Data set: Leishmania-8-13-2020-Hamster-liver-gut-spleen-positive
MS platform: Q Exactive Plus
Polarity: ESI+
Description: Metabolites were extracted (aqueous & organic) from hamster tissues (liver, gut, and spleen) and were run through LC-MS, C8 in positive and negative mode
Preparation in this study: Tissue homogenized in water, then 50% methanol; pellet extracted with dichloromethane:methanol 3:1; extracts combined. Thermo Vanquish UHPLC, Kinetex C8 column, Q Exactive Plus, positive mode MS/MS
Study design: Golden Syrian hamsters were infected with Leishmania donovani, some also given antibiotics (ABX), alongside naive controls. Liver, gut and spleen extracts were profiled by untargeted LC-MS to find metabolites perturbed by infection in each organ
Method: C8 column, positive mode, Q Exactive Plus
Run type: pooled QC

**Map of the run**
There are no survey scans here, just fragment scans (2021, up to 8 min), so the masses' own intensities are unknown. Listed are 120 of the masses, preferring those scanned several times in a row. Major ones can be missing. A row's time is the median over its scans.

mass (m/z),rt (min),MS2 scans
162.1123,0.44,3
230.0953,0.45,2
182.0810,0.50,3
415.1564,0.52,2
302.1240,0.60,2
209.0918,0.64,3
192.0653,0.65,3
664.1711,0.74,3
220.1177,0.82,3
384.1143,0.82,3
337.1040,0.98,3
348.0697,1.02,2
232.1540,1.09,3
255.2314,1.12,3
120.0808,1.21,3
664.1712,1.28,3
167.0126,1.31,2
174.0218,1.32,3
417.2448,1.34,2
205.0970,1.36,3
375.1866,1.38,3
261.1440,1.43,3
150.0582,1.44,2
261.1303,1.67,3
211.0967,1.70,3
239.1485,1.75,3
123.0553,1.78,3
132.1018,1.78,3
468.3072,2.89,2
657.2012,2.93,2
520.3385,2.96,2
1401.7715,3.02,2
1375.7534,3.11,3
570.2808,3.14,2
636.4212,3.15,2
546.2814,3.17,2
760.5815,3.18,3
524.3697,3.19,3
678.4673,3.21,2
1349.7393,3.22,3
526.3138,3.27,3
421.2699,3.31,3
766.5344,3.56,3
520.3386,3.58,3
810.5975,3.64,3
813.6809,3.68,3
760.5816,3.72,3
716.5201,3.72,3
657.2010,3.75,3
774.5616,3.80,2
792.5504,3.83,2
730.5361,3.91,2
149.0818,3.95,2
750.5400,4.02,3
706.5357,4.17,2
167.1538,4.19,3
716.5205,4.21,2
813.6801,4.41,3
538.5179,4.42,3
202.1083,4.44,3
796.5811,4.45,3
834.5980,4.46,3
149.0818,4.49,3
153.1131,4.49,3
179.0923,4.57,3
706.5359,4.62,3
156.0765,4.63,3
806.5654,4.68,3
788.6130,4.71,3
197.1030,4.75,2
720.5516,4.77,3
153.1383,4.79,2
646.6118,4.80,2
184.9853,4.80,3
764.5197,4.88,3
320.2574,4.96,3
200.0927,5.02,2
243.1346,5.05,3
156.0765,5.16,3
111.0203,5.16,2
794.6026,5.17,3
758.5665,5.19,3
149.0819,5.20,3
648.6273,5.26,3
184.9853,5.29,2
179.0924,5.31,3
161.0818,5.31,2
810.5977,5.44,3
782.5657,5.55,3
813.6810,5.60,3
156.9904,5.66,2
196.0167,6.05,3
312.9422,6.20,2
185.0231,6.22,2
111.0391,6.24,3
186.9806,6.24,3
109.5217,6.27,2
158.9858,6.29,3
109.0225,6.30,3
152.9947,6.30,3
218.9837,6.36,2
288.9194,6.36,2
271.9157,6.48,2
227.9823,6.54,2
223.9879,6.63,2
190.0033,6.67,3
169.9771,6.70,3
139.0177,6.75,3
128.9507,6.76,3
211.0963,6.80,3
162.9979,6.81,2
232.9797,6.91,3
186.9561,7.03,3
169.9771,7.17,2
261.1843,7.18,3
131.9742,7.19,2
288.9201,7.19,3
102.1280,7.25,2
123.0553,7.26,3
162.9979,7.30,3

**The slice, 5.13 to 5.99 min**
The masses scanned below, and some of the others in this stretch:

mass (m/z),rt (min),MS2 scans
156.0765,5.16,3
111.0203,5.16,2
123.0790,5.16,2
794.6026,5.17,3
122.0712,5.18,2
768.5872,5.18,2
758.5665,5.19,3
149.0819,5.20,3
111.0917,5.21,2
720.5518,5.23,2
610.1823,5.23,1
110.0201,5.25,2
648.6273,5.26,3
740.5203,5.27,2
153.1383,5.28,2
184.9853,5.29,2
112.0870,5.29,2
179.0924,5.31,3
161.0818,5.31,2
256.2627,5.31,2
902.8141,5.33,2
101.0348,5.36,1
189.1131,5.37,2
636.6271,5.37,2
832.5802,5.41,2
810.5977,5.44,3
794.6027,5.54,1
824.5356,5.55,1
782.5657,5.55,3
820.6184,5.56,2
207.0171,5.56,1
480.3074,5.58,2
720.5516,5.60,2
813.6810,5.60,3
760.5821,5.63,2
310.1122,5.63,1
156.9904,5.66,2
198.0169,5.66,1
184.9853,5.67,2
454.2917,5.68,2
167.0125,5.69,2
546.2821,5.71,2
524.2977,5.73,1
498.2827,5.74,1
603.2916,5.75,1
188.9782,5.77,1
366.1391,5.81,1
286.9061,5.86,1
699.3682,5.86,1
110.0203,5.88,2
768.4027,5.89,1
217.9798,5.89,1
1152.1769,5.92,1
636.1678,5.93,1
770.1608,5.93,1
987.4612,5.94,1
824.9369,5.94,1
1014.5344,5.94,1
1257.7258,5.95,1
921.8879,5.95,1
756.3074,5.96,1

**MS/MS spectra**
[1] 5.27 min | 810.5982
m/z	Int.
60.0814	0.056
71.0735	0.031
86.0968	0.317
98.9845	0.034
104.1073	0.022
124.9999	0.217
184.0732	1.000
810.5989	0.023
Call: Fragments are those of a phosphatidylcholine. Mass fits PC 38:4, C46H84NO8P, as [M+H]+.
Peak formulas, by exact mass: 810.5989 = C46H85NO8P+ precursor; 184.0732 = C5H15NO4P+; 124.9999 = C2H6O4P+; 86.0968 = C5H12N+; 60.0814 = C3H10N+

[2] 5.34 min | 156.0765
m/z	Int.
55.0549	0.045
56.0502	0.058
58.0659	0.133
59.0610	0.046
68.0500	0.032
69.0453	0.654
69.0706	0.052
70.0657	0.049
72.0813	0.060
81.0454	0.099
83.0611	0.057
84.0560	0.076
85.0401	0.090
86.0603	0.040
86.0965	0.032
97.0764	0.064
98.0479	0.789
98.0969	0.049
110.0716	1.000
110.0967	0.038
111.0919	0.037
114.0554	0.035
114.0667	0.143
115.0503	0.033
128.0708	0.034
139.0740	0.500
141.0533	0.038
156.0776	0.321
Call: [M+H]+ of C6H9N3O2, probably histidine, NC(Cc1c[nH]cn1)C(=O)O.
Chance of each structure for C6H9N3O2 [M+H]+: histidine, NC(Cc1c[nH]cn1)C(=O)O 0.75; other 0.25
Peak formulas, by exact mass: 156.0776 = C6H10N3O2+ precursor; 139.0740 = C6H9N3O+•; 114.0667 = C4H8N3O+ loss of C2H2O; 110.0716 = C5H8N3+ histidine immonium; 97.0764 = C5H9N2+ loss of CHNO2; 86.0603 = C4H8NO+ loss of C2H2N2O; 85.0401 = C3H5N2O+ loss of C3H5NO; 84.0560 = C3H6N3+ loss of C3H4O2; 83.0611 = C4H7N2+ from *Cc1c[nH]cn1; 81.0454 = C4H5N2+ from *Cc1c[nH]cn1; 72.0813 = C4H10N+ loss of C2N2O2; 70.0657 = C4H8N+ loss of C2H2N2O2; 69.0706 = C5H9+ loss of CHN3O2; 69.0453 = C3H5N2+ loss of C3H5NO2; 59.0610 = C2H7N2+ loss of C4H3NO2; 58.0659 = C3H8N+ loss of C3H2N2O2; 56.0502 = C3H6N+; 55.0549 = C4H7+

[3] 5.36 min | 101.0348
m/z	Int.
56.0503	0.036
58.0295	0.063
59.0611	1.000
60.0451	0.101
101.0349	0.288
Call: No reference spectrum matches. No formula scored well. Fragments with one fitting formula: 58.0295 C2H4NO+.

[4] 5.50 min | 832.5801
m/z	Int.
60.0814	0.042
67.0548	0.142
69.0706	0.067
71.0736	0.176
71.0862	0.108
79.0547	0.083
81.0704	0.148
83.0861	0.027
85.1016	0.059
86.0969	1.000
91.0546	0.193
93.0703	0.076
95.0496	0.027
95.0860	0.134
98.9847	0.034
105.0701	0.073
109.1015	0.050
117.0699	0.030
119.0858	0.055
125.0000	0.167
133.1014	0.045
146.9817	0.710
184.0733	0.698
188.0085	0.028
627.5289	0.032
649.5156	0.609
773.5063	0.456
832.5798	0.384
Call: This mass peaks at the same time as that of scan 1, and the two masses fit one molecule, C46H84NO8P, as [M+H]+ there and [M+Na]+ here. That would make the ion C46H84NNaO8P+.
Peak formulas, by exact mass: 832.5798 = C46H84NNaO8P+ precursor; 146.9817 = C2H5NaO4P+; 133.1014 = C10H13+; 119.0858 = C9H11+; 109.1015 = C8H13+; 105.0701 = C8H9+; 95.0860 = C7H11+; 93.0703 = C7H9+; 91.0546 = C7H7+; 86.0969 = C5H12N+; 85.1016 = C6H13+; 81.0704 = C6H9+; 79.0547 = C6H7+; 71.0862 = C5H11+; 69.0706 = C5H9+; 67.0548 = C5H7+; 60.0814 = C3H10N+

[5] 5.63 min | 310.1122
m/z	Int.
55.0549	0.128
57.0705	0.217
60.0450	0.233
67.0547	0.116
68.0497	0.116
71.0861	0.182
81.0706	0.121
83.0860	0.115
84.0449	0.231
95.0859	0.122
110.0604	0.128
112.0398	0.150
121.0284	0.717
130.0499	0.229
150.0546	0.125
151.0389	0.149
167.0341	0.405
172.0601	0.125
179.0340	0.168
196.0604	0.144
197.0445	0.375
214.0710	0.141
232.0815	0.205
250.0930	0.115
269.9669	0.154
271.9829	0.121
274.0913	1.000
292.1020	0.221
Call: The ion is C11H20NO9+.
Peak formulas, by exact mass: 292.1020 = C11H18NO8+ loss of H2O; 250.0930 = C9H16NO7+ loss of C2H4O2; 232.0815 = C9H14NO6+ loss of C2H6O3; 214.0710 = C9H12NO5+; 197.0445 = C9H9O5+; 196.0604 = C9H10NO4+; 179.0340 = C9H7O4+; 172.0601 = C7H10NO4+; 167.0341 = C8H7O4+; 151.0389 = C8H7O3+; 150.0546 = C8H8NO2+; 130.0499 = C5H8NO3+; 121.0284 = C7H5O2+; 112.0398 = C5H6NO2+; 110.0604 = C6H8NO+; 95.0859 = C7H11+; 84.0449 = C4H6NO+; 83.0860 = C6H11+; 81.0706 = C6H9+; 71.0861 = C5H11+; 68.0497 = C4H6N+; 67.0547 = C5H7+; 60.0450 = C2H6NO+; 57.0705 = C4H9+; 55.0549 = C4H7+

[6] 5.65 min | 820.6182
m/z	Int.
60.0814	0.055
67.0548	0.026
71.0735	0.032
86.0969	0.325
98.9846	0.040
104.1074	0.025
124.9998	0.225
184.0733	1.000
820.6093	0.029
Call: [M+H]+ of PC O-40:6, C48H86NO7P (rule-based lipid annotation). Only the total of carbons and double bonds is known.
Peak formulas, by exact mass: 184.0733 = C5H15NO4P+; 124.9998 = C2H6O4P+; 86.0969 = C5H12N+; 60.0814 = C3H10N+

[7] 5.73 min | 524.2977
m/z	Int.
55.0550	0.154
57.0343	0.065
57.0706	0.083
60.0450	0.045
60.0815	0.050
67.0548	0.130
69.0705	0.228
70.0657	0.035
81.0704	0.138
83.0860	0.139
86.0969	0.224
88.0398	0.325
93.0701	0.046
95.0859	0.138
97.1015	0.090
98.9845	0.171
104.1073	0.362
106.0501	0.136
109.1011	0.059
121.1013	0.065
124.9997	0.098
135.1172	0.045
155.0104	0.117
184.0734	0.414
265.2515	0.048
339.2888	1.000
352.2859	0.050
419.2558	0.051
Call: [M+H]+ of LPS 18:1, C24H46NO9P.
Peak formulas, by exact mass: 419.2558 = C21H40O6P+; 352.2859 = C21H38NO3+; 339.2888 = C21H39O3+; 184.0734 = C5H15NO4P+; 155.0104 = C3H8O5P+; 135.1172 = C10H15+; 124.9997 = C2H6O4P+; 121.1013 = C9H13+; 109.1011 = C8H13+; 106.0501 = C3H8NO3+; 104.1073 = C5H14NO+; 98.9845 = H4O4P+; 97.1015 = C7H13+; 95.0859 = C7H11+; 93.0701 = C7H9+; 88.0398 = C3H6NO2+; 86.0969 = C5H12N+; 83.0860 = C6H11+; 81.0704 = C6H9+; 69.0705 = C5H9+; 67.0548 = C5H7+; 60.0815 = C3H10N+; 60.0450 = C2H6NO+; 57.0706 = C4H9+; 57.0343 = C3H5O+; 55.0550 = C4H7+

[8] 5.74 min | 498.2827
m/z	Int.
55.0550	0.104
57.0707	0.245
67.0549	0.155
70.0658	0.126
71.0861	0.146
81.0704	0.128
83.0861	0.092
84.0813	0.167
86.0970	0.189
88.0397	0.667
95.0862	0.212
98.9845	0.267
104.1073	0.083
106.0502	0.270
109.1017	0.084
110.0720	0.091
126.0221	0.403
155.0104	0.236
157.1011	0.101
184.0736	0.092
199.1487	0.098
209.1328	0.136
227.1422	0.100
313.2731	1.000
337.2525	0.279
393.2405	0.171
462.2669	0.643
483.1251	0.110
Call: Likely the lipid LPS 16:0 (C22H44NO9P, [M+H]+). A better scan would help confirm this.
Peak formulas, by exact mass: 393.2405 = C19H38O6P+; 337.2525 = C17H38O4P+; 313.2731 = C19H37O3+; 227.1422 = C9H24O4P+; 209.1328 = C16H17+; 199.1487 = C15H19+; 184.0736 = C5H15NO4P+; 157.1011 = C12H13+; 155.0104 = C3H8O5P+; 109.1017 = C8H13+; 106.0502 = C3H8NO3+; 104.1073 = C5H14NO+; 98.9845 = H4O4P+; 95.0862 = C7H11+; 88.0397 = C3H6NO2+; 86.0970 = C5H12N+; 84.0813 = C5H10N+; 83.0861 = C6H11+; 81.0704 = C6H9+; 71.0861 = C5H11+; 70.0658 = C4H8N+; 67.0549 = C5H7+; 57.0707 = C4H9+; 55.0550 = C4H7+

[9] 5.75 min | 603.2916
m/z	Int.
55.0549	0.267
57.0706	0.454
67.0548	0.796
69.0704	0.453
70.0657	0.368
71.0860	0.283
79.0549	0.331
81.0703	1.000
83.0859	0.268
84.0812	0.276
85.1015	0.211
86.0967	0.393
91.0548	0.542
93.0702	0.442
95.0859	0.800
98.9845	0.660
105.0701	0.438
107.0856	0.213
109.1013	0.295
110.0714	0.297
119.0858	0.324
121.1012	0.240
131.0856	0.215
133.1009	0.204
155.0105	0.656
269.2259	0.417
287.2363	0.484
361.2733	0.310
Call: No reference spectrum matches. No formula scored well. Fragments with one fitting formula: 133.1009 C10H13+, 131.0856 C10H11+, 121.1012 C9H13+, 119.0858 C9H11+, 110.0714 C5H8N3+, 109.1013 C8H13+, 107.0856 C8H11+, 105.0701 C8H9+, 95.0859 C7H11+, 93.0702 C7H9+, 91.0548 C7H7+, 86.0967 C5H12N+, 85.1015 C6H13+, 84.0812 C5H10N+, 83.0859 C6H11+, 81.0703 C6H9+, 79.0549 C6H7+, 71.0860 C5H11+, 70.0657 C4H8N+, 69.0704 C5H9+, 67.0548 C5H7+, 57.0706 C4H9+, 55.0549 C4H7+. Commonly read as 110.0714 (histidine immonium), 91.0548 (benzyl or tropylium), 84.0812 (lysine or pipecolate immonium), though other structures fit.

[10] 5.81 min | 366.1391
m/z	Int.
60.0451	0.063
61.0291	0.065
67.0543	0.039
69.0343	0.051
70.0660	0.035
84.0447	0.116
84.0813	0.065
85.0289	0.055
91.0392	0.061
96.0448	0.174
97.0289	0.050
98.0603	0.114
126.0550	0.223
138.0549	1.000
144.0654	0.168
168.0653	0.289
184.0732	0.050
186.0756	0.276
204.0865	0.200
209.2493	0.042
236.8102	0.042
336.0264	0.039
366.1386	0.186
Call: C14H24NO10+; most likely C14H25NO11 as [M+H-H2O]+. No structure assigned.
Chance of each structure: Glycan Lacto-N-biose, CC(=O)NC1C(O)OC(CO)C(O)C1OC1OC(CO)C(O)C(O)C1O as [M+H-H2O]+ 0.17; Gal.beta.1-4GlcNAc, CC(=O)NC1C(O)OC(CO)C(OC2OC(CO)C(O)C(O)C2O)C1O as [M+H-H2O]+ 0.08; GlcNAcbeta1-3Galbeta, CC(=O)NC1C(OC2C(O)C(O)OC(CO)C2O)OC(CO)C(O)C1O as [M+H-H2O]+ 0.04; CC(=O)NC1C2OCC(O2)C(OC2OC(CO)C(O)C(O)C2O)C1O as [M+H]+ 0.04; other 0.67
Peak formulas, by exact mass: 366.1386 = C14H24NO10+ precursor; 204.0865 = C8H14NO5+; 186.0756 = C8H12NO4+; 168.0653 = C8H10NO3+; 144.0654 = C6H10NO3+; 138.0549 = C7H8NO2+; 126.0550 = C6H8NO2+; 98.0603 = C5H8NO+; 97.0289 = C5H5O2+; 96.0448 = C5H6NO+; 91.0392 = C3H7O3+; 85.0289 = C4H5O2+; 84.0813 = C5H10N+; 84.0447 = C4H6NO+; 69.0343 = C4H5O+; 61.0291 = C2H5O2+; 60.0451 = C2H6NO+

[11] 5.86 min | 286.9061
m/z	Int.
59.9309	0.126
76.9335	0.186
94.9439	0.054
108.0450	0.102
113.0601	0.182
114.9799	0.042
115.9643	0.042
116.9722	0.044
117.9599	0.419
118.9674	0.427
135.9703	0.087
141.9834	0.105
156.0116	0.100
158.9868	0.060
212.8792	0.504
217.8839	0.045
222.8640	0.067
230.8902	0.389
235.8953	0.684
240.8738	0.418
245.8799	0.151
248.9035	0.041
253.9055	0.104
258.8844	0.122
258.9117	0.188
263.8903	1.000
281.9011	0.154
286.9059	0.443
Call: Likely inorganic or metal-containing ion.

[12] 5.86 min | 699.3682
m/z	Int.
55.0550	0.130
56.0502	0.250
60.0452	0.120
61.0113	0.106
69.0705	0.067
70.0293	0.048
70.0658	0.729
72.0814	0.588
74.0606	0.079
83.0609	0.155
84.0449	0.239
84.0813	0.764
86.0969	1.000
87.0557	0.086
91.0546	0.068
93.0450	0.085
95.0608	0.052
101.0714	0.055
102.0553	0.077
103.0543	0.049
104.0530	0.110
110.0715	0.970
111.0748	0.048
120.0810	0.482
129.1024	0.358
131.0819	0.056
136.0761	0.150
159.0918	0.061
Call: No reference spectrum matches. No formula scored well. Fragments with one fitting formula: 159.0918 C10H11N2+, 131.0819 C5H11N2O2+, 120.0810 C8H10N+, 110.0715 C5H8N3+, 102.0553 C4H8NO2+, 101.0714 C4H9N2O+, 95.0608 C5H7N2+, 93.0450 C5H5N2+, 91.0546 C7H7+, 87.0557 C3H7N2O+, 86.0969 C5H12N+, 84.0813 C5H10N+, 84.0449 C4H6NO+, 83.0609 C4H7N2+, 74.0606 C3H8NO+, 72.0814 C4H10N+, 70.0658 C4H8N+, 69.0705 C5H9+, 60.0452 C2H6NO+, 56.0502 C3H6N+, 55.0550 C4H7+. Commonly read as 120.0810 (phenylalanine immonium), 110.0715 (histidine immonium), 86.0969 (leucine or isoleucine immonium), though other structures fit.

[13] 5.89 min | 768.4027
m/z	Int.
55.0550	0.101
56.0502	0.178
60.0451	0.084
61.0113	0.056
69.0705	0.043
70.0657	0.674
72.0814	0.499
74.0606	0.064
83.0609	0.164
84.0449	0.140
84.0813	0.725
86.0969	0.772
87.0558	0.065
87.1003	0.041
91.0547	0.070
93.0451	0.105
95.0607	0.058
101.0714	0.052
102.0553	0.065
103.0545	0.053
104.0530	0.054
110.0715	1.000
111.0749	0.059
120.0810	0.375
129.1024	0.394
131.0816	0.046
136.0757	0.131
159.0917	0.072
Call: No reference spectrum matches. No formula scored well. Fragments with one fitting formula: 159.0917 C10H11N2+, 120.0810 C8H10N+, 110.0715 C5H8N3+, 103.0545 C8H7+, 102.0553 C4H8NO2+, 101.0714 C4H9N2O+, 95.0607 C5H7N2+, 93.0451 C5H5N2+, 91.0547 C7H7+, 87.0558 C3H7N2O+, 86.0969 C5H12N+, 84.0813 C5H10N+, 84.0449 C4H6NO+, 83.0609 C4H7N2+, 74.0606 C3H8NO+, 72.0814 C4H10N+, 70.0657 C4H8N+, 60.0451 C2H6NO+, 56.0502 C3H6N+, 55.0550 C4H7+. Commonly read as 120.0810 (phenylalanine immonium), 110.0715 (histidine immonium), 84.0813 (lysine or pipecolate immonium), though other structures fit.

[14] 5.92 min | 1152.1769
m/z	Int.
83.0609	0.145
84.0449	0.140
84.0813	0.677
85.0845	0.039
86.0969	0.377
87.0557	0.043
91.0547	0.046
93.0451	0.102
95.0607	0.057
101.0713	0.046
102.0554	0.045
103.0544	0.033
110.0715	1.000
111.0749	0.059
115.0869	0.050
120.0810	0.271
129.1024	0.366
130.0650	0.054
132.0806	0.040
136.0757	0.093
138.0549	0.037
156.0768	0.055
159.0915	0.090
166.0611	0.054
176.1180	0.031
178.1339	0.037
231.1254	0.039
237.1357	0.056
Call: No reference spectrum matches. No formula scored well. Fragments with one fitting formula: 159.0915 C10H11N2+, 156.0768 C6H10N3O2+, 130.0650 C9H8N+, 120.0810 C8H10N+, 115.0869 C5H11N2O+, 110.0715 C5H8N3+, 95.0607 C5H7N2+, 93.0451 C5H5N2+, 86.0969 C5H12N+, 84.0813 C5H10N+, 84.0449 C4H6NO+, 83.0609 C4H7N2+. Commonly read as 120.0810 (phenylalanine immonium), 110.0715 (histidine immonium), 86.0969 (leucine or isoleucine immonium), though other structures fit.

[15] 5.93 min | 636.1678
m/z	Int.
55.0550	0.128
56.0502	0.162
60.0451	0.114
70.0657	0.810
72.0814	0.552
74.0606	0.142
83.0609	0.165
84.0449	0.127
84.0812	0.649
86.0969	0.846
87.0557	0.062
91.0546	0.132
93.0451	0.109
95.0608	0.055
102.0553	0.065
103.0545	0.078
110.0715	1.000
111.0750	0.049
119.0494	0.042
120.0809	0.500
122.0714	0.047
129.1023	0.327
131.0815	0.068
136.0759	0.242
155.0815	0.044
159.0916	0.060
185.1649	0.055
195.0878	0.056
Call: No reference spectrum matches. No formula scored well. Fragments with one fitting formula: 159.0916 C10H11N2+, 131.0815 C5H11N2O2+, 120.0809 C8H10N+, 110.0715 C5H8N3+, 103.0545 C8H7+, 102.0553 C4H8NO2+, 95.0608 C5H7N2+, 93.0451 C5H5N2+, 91.0546 C7H7+, 87.0557 C3H7N2O+, 86.0969 C5H12N+, 84.0812 C5H10N+, 84.0449 C4H6NO+, 83.0609 C4H7N2+, 74.0606 C3H8NO+, 72.0814 C4H10N+, 70.0657 C4H8N+, 60.0451 C2H6NO+, 56.0502 C3H6N+, 55.0550 C4H7+. Commonly read as 120.0809 (phenylalanine immonium), 110.0715 (histidine immonium), 86.0969 (leucine or isoleucine immonium), though other structures fit.

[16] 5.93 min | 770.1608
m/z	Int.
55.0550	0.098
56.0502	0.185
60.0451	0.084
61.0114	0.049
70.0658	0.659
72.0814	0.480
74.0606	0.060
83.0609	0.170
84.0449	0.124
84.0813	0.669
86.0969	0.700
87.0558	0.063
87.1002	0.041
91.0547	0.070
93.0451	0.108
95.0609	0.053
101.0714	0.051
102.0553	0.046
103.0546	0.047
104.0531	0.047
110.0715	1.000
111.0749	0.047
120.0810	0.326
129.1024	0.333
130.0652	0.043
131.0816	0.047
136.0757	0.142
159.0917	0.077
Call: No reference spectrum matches. No formula scored well. Fragments with one fitting formula: 159.0917 C10H11N2+, 120.0810 C8H10N+, 110.0715 C5H8N3+, 101.0714 C4H9N2O+, 95.0609 C5H7N2+, 93.0451 C5H5N2+, 91.0547 C7H7+, 87.0558 C3H7N2O+, 86.0969 C5H12N+, 84.0813 C5H10N+, 84.0449 C4H6NO+, 83.0609 C4H7N2+, 74.0606 C3H8NO+, 72.0814 C4H10N+, 70.0658 C4H8N+, 60.0451 C2H6NO+, 56.0502 C3H6N+, 55.0550 C4H7+. Commonly read as 120.0810 (phenylalanine immonium), 110.0715 (histidine immonium), 86.0969 (leucine or isoleucine immonium), though other structures fit.

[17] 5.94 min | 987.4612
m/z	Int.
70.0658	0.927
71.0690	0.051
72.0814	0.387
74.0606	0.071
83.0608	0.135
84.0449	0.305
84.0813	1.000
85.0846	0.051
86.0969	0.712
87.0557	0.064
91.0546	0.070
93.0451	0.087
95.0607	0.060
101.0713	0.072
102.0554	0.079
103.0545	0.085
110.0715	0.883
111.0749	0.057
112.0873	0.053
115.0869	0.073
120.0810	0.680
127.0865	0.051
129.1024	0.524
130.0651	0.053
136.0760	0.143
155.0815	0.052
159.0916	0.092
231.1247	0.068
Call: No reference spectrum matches. No formula scored well. Fragments with one fitting formula: 159.0916 C10H11N2+, 130.0651 C9H8N+, 120.0810 C8H10N+, 115.0869 C5H11N2O+, 110.0715 C5H8N3+, 103.0545 C8H7+, 102.0554 C4H8NO2+, 101.0713 C4H9N2O+, 95.0607 C5H7N2+, 93.0451 C5H5N2+, 91.0546 C7H7+, 87.0557 C3H7N2O+, 86.0969 C5H12N+, 84.0813 C5H10N+, 84.0449 C4H6NO+, 83.0608 C4H7N2+, 74.0606 C3H8NO+, 72.0814 C4H10N+, 70.0658 C4H8N+. Commonly read as 120.0810 (phenylalanine immonium), 110.0715 (histidine immonium), 86.0969 (leucine or isoleucine immonium), though other structures fit.

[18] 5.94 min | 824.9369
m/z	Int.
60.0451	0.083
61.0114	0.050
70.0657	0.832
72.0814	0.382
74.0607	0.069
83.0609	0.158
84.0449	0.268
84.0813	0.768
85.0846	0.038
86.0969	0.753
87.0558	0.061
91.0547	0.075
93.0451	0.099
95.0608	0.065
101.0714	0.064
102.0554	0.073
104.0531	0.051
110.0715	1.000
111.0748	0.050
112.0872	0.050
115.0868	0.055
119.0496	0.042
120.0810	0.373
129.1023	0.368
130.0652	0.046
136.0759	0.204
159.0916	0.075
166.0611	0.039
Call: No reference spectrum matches. No formula scored well. Fragments with one fitting formula: 159.0916 C10H11N2+, 120.0810 C8H10N+, 115.0868 C5H11N2O+, 110.0715 C5H8N3+, 102.0554 C4H8NO2+, 101.0714 C4H9N2O+, 95.0608 C5H7N2+, 93.0451 C5H5N2+, 91.0547 C7H7+, 87.0558 C3H7N2O+, 86.0969 C5H12N+, 84.0813 C5H10N+, 84.0449 C4H6NO+, 83.0609 C4H7N2+, 74.0607 C3H8NO+, 72.0814 C4H10N+, 70.0657 C4H8N+, 60.0451 C2H6NO+. Commonly read as 120.0810 (phenylalanine immonium), 110.0715 (histidine immonium), 86.0969 (leucine or isoleucine immonium), though other structures fit.

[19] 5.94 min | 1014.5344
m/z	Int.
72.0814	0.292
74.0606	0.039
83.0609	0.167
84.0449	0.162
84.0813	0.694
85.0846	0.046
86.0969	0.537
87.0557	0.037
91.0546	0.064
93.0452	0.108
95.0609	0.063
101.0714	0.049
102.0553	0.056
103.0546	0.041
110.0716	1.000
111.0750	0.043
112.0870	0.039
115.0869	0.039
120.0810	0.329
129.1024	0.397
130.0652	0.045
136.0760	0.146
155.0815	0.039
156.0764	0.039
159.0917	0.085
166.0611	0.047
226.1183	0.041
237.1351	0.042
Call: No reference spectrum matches. No formula scored well. Fragments with one fitting formula: 159.0917 C10H11N2+, 120.0810 C8H10N+, 110.0716 C5H8N3+, 102.0553 C4H8NO2+, 95.0609 C5H7N2+, 93.0452 C5H5N2+, 91.0546 C7H7+, 86.0969 C5H12N+, 84.0813 C5H10N+, 84.0449 C4H6NO+, 83.0609 C4H7N2+, 72.0814 C4H10N+. Commonly read as 120.0810 (phenylalanine immonium), 110.0716 (histidine immonium), 86.0969 (leucine or isoleucine immonium), though other structures fit.

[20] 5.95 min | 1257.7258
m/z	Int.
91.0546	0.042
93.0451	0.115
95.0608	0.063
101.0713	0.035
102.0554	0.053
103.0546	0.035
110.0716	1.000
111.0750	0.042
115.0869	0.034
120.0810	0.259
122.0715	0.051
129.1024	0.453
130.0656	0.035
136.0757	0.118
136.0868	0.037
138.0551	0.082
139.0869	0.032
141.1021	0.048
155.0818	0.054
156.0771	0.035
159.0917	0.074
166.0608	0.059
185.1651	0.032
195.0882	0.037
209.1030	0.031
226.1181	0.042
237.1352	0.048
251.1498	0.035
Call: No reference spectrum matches. No formula scored well. Fragments with one fitting formula: 159.0917 C10H11N2+, 122.0715 C6H8N3+, 120.0810 C8H10N+, 110.0716 C5H8N3+, 102.0554 C4H8NO2+, 95.0608 C5H7N2+, 93.0451 C5H5N2+. Commonly read as 120.0810 (phenylalanine immonium), 110.0716 (histidine immonium), though other structures fit.

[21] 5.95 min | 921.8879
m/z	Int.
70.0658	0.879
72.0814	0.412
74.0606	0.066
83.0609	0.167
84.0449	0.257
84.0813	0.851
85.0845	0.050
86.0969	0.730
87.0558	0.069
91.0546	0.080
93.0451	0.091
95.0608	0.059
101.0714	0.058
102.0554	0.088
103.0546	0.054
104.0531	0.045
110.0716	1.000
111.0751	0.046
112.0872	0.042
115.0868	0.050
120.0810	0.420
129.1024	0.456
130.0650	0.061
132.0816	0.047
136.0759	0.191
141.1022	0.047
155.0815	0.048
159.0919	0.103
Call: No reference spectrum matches. No formula scored well. Fragments with one fitting formula: 159.0919 C10H11N2+, 130.0650 C9H8N+, 120.0810 C8H10N+, 115.0868 C5H11N2O+, 110.0716 C5H8N3+, 103.0546 C8H7+, 102.0554 C4H8NO2+, 101.0714 C4H9N2O+, 95.0608 C5H7N2+, 93.0451 C5H5N2+, 91.0546 C7H7+, 87.0558 C3H7N2O+, 86.0969 C5H12N+, 84.0813 C5H10N+, 84.0449 C4H6NO+, 83.0609 C4H7N2+, 74.0606 C3H8NO+, 72.0814 C4H10N+, 70.0658 C4H8N+. Commonly read as 120.0810 (phenylalanine immonium), 110.0716 (histidine immonium), 86.0969 (leucine or isoleucine immonium), though other structures fit.

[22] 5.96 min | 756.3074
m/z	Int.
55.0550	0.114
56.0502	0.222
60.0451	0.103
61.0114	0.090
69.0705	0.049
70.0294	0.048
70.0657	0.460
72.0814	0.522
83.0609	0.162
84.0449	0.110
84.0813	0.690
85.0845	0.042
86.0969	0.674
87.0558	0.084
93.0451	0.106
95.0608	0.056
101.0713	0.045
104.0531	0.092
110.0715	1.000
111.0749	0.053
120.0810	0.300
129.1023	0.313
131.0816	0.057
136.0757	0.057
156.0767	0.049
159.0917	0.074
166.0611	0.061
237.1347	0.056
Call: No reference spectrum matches. No formula scored well. Fragments with one fitting formula: 159.0917 C10H11N2+, 131.0816 C5H11N2O2+, 120.0810 C8H10N+, 110.0715 C5H8N3+, 95.0608 C5H7N2+, 93.0451 C5H5N2+, 87.0558 C3H7N2O+, 86.0969 C5H12N+, 84.0813 C5H10N+, 84.0449 C4H6NO+, 83.0609 C4H7N2+, 72.0814 C4H10N+, 70.0657 C4H8N+, 60.0451 C2H6NO+, 56.0502 C3H6N+, 55.0550 C4H7+. Commonly read as 120.0810 (phenylalanine immonium), 110.0715 (histidine immonium), 86.0969 (leucine or isoleucine immonium), though other structures fit.

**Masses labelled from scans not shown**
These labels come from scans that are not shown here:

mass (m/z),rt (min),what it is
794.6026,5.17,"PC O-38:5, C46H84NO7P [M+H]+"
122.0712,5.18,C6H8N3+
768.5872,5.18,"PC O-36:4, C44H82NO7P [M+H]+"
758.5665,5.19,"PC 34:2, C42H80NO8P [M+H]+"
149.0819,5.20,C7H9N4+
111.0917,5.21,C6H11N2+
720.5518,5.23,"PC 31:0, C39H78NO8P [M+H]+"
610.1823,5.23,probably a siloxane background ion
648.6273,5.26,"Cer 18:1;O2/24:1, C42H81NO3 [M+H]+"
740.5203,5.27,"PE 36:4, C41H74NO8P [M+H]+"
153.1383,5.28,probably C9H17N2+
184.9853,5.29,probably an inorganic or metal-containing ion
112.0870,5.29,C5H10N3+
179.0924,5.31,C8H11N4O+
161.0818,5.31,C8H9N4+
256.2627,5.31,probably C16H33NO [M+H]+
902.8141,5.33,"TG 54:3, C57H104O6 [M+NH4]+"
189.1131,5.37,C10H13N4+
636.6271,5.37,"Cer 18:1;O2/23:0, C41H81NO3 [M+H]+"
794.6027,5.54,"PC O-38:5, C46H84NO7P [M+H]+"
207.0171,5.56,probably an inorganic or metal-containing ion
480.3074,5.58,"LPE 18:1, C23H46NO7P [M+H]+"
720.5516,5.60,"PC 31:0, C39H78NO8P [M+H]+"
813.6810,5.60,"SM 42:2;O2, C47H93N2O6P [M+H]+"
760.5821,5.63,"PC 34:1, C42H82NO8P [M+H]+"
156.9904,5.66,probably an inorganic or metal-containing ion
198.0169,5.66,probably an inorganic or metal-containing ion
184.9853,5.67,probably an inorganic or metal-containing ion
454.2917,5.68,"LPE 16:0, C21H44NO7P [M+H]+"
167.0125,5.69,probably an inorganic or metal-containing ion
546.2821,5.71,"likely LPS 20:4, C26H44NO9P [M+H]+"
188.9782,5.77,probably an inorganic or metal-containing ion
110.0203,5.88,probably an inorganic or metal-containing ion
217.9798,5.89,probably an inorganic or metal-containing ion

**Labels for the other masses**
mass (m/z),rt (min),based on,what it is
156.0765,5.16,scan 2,"likely histidine, C6H9N3O2 [M+H]+"
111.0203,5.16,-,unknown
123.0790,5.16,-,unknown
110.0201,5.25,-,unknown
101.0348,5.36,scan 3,unknown
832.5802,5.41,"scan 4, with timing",probably [M+Na]+ of the molecule that gives 810.5977 (PC 38:4)
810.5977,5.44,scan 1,"PC 38:4, C46H84NO8P [M+H]+"
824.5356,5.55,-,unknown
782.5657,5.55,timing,probably [M+Na]+ of the molecule that gives 760.5821 (PC 34:1)
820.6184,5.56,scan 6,"PC O-40:6, C48H86NO7P [M+H]+"
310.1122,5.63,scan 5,C11H20NO9+
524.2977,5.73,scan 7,"LPS 18:1, C24H46NO9P [M+H]+"
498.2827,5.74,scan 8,"likely LPS 16:0, C22H44NO9P [M+H]+"
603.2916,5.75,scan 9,unknown
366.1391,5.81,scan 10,probably C14H25NO11 [M+H-H2O]+
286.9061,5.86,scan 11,probably an inorganic or metal-containing ion
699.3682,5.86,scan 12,unknown
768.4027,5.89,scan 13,unknown
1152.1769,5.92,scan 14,unknown
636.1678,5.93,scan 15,unknown
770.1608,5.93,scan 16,unknown
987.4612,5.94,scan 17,unknown
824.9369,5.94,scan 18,unknown
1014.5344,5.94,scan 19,unknown
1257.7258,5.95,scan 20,unknown
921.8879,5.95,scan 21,unknown
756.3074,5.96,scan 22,unknown

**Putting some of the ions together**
- At 5.44 min, 2 masses probably come from one molecule, PC 38:4 (C46H84NO8P): 810.5977 [M+H]+ and 832.5802 [M+Na]+.
- At 5.63 min, 2 masses probably come from one molecule, PC 34:1 (C42H82NO8P): 760.5821 [M+H]+ and 782.5657 [M+Na]+.